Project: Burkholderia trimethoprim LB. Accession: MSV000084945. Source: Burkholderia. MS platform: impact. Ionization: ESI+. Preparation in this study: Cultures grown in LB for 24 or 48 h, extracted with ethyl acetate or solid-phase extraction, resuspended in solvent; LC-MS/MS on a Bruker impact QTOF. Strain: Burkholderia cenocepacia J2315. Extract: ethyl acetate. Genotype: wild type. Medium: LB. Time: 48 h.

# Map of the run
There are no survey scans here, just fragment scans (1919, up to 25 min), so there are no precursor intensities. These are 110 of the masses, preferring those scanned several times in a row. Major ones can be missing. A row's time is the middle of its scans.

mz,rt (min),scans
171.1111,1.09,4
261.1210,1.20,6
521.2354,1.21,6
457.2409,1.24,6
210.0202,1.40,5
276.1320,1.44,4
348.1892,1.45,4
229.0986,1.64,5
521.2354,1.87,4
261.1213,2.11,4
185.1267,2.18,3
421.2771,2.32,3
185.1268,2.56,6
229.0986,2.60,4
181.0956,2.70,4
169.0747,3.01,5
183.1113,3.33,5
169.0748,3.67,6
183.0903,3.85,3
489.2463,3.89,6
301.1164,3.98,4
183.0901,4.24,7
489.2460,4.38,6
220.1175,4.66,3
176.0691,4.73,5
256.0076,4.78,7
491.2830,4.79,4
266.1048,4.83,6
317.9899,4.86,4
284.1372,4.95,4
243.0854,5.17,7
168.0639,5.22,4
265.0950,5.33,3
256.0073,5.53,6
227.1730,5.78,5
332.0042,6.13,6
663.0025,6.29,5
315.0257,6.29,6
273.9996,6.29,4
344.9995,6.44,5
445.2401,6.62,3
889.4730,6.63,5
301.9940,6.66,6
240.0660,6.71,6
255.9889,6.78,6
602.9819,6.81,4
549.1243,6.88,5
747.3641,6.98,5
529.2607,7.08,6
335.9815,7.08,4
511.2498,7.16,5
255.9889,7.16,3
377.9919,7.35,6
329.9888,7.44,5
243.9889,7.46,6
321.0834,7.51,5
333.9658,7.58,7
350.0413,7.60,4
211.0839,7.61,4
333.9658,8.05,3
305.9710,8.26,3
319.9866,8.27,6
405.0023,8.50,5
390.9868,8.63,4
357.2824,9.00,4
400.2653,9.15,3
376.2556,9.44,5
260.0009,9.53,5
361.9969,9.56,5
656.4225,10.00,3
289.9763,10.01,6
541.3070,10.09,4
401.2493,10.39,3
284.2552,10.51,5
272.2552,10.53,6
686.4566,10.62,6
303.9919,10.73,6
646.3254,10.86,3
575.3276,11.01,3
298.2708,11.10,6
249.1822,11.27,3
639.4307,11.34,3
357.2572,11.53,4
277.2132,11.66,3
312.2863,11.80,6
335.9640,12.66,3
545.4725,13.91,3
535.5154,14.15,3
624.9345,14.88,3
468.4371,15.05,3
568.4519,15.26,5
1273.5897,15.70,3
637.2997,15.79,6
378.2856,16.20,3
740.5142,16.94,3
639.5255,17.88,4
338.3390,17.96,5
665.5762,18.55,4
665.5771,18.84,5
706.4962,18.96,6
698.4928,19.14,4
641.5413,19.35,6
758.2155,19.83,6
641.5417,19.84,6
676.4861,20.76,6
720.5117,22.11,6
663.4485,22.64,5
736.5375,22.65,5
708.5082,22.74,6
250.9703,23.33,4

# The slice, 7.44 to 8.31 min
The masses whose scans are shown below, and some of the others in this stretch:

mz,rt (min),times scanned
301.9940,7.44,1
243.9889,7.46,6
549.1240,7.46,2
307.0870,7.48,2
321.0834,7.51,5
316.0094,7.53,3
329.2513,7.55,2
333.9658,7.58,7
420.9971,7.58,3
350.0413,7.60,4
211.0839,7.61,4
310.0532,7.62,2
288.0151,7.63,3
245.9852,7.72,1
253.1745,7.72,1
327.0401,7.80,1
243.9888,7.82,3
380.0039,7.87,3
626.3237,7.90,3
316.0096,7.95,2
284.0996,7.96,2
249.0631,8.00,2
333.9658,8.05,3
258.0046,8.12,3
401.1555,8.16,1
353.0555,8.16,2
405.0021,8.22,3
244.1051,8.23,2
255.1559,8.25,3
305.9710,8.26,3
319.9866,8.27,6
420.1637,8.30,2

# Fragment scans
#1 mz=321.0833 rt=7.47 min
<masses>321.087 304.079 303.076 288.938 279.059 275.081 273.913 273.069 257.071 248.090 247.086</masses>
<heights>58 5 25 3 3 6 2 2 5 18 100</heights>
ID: Ion C18H13N2O4+, likely [M+H]+ of C18H12N2O4; structure open. (p = 0.73)

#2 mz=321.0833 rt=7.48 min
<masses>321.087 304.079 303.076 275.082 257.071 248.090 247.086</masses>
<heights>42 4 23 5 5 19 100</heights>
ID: Assigned ions: 303.076 C18H11N2O3+, 247.086 C16H11N2O+. Ion C18H13N2O4+, likely [M+H]+ of C18H12N2O4; structure open. (p = 0.73)

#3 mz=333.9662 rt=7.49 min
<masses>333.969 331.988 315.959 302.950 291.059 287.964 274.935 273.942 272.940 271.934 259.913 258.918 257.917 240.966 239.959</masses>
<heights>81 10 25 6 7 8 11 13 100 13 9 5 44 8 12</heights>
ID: Likely inorganic or metal-containing ion. (p = 0.80)

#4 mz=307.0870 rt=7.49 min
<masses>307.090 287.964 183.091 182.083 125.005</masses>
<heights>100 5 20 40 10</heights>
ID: Fragments: 183.091 C12H11N2+, 125.005 C6H5OS+. Ion formula probably C18H15N2OS+. (p = 0.66)

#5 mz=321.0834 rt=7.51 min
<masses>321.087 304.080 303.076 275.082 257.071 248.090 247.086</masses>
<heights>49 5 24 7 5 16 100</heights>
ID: Ion C18H13N2O4+, likely [M+H]+ of C18H12N2O4; structure open. (p = 0.73)

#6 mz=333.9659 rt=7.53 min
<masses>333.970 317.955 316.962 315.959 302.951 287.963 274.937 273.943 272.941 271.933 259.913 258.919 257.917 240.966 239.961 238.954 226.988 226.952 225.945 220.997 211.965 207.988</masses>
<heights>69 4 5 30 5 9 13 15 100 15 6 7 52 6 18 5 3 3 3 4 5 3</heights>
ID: Likely inorganic or metal-containing ion. (p = 0.80)

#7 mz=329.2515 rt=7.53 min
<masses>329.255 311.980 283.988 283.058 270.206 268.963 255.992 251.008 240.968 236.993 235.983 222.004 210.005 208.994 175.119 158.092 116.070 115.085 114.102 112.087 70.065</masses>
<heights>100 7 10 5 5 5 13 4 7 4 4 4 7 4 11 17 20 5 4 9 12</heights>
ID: Composition C16H33N4O3+; not identified further. This scan alone may not settle the call.

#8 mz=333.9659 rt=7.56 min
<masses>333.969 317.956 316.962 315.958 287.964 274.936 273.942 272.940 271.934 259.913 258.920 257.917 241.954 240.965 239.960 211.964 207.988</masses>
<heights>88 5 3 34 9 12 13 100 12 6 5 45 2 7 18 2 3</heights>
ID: Likely inorganic or metal-containing ion. (p = 0.80)

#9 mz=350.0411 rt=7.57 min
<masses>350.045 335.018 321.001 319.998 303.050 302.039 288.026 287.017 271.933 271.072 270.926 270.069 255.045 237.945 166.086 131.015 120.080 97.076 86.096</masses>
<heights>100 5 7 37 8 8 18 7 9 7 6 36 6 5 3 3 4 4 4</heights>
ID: Losses from the precursor: CH4S to 302.039. Fragments with one fitting formula: 120.080 C8H10N+, 97.076 C5H9N2+, 86.096 C5H12N+.

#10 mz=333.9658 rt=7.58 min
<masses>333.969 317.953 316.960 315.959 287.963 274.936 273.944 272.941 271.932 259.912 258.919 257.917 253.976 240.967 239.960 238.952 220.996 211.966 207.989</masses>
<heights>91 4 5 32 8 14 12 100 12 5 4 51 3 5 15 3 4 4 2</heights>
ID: Likely inorganic or metal-containing ion. (p = 0.80)

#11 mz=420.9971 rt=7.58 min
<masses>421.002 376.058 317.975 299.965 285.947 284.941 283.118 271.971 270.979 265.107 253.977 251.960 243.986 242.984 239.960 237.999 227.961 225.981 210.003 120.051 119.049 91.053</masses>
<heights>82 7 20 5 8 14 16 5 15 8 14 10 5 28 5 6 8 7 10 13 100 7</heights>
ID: Likely inorganic or metal-containing ion. This scan alone may not settle the call. (p = 0.68)

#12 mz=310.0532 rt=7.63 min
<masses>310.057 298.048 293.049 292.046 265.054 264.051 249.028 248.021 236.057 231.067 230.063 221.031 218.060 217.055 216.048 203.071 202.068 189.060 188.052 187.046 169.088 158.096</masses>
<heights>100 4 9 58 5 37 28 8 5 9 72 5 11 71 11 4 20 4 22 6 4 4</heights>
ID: Ion C14H16NO3S2+, likely [M+H]+ of C14H15NO3S2; structure open. (p = 0.84)

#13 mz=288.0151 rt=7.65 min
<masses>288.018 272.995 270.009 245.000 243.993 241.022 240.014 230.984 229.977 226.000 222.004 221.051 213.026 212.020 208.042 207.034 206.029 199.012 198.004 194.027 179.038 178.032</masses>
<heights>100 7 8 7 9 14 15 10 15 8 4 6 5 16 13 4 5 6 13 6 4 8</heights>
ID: Ion C11H14NO2S3+, likely [M+H]+ of C11H13NO2S3; structure open. (p = 0.90)

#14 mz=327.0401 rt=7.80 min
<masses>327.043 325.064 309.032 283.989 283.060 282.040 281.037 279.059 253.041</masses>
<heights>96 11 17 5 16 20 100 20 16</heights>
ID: Fragment formulas: 309.032 C16H9N2O3S+, 281.037 C15H9N2O2S+, 253.041 C14H9N2OS+. Ion formula probably C16H11N2O4S+. (p = 0.78)

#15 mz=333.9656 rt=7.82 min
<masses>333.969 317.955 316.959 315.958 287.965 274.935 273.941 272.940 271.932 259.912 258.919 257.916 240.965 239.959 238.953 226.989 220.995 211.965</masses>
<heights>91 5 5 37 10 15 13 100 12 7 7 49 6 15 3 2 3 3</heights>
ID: Likely inorganic or metal-containing ion. (p = 0.80)

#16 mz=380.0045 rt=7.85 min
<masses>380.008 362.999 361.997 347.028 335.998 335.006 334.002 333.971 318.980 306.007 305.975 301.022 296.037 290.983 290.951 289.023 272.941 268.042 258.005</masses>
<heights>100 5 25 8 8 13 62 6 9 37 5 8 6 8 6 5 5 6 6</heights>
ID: Assigned product ions: 361.997 C17H10Cl2NO4+, 334.002 C16H10Cl2NO3+, 306.007 C15H10Cl2NO2+. Ion formula probably C17H12Cl2NO5+. (p = 0.64)

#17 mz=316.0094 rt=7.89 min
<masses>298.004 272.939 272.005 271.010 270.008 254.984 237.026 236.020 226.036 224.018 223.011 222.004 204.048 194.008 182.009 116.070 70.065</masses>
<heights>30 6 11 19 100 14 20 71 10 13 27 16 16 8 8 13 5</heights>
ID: Fragments with one fitting formula: 70.065 C4H8N+.

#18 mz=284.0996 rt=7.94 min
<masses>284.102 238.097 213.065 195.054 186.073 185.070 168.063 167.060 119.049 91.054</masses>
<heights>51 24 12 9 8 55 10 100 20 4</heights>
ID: Tentatively 2-(9H-pyrido[3,4-b]indole-3-carbonylamino)propanoic acid, CC(NC(=O)c1cc2c(cn1)[nH]c1ccccc12)C(=O)O (C15H13N3O3, [M+H]+). (p = 0.51). Class: Indoles and derivatives.
Possible structures for C15H13N3O3 [M+H]+ (probability): 2-(9H-pyrido[3,4-b]indole-3-carbonylamino)propanoic acid, CC(NC(=O)c1cc2c(cn1)[nH]c1ccccc12)C(=O)O: 51% | CC(NC(=O)c1nccc2c1[nH]c1ccccc12)C(=O)O (in silico): 8% | not listed: 41%

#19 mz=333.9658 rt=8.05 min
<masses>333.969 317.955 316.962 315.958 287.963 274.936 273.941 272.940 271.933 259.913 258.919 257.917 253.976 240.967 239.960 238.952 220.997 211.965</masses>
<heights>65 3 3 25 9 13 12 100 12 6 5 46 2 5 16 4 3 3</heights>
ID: Likely inorganic or metal-containing ion. (p = 0.80)

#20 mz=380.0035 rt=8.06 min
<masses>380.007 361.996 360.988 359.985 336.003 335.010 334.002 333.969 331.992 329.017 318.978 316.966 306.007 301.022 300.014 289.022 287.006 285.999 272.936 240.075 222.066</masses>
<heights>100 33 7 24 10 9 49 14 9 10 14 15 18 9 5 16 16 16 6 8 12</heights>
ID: Ion formula probably C17H12Cl2NO5+.

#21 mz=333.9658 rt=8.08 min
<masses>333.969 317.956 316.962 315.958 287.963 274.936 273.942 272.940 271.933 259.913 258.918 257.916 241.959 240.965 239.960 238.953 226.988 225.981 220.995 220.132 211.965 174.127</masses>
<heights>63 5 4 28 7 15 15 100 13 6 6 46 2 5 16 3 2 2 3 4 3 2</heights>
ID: Likely inorganic or metal-containing ion. (p = 0.80)

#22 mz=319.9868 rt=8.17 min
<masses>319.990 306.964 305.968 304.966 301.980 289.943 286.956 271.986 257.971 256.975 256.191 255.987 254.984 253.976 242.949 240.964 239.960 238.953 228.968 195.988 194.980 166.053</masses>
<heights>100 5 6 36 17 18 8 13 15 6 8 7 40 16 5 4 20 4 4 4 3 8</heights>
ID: Likely inorganic or metal-containing ion. (p = 0.80)

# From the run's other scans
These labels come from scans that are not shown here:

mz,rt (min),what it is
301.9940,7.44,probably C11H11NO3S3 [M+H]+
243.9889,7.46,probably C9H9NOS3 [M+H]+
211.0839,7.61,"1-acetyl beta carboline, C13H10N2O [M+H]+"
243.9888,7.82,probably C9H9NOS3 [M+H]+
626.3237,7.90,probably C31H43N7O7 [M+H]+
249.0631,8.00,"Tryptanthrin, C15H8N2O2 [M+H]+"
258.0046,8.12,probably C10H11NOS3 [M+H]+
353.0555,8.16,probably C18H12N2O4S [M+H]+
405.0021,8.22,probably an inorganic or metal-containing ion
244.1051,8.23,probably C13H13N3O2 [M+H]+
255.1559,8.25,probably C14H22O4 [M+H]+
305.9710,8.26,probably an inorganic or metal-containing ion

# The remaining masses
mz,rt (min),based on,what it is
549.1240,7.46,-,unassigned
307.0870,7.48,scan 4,tentatively C18H15N2OS+
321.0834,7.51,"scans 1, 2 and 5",probably C18H12N2O4 [M+H]+
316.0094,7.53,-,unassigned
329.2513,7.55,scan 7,probably C16H33N4O3+
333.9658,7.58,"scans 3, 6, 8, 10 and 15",probably an inorganic or metal-containing ion
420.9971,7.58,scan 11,probably an inorganic or metal-containing ion
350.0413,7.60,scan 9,unassigned
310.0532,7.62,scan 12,probably C14H15NO3S2 [M+H]+
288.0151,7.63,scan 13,probably C11H13NO2S3 [M+H]+
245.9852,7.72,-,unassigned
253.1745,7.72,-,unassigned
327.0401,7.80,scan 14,tentatively C16H11N2O4S+
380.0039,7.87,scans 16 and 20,tentatively C17H12Cl2NO5+
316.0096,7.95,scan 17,unassigned
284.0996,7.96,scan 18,"tentatively 2-(9H-pyrido[3,4-b]indole-3-carbonylamino)propanoic acid, C15H13N3O3 [M+H]+"
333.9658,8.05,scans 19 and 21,probably an inorganic or metal-containing ion
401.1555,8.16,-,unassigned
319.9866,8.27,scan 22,probably an inorganic or metal-containing ion
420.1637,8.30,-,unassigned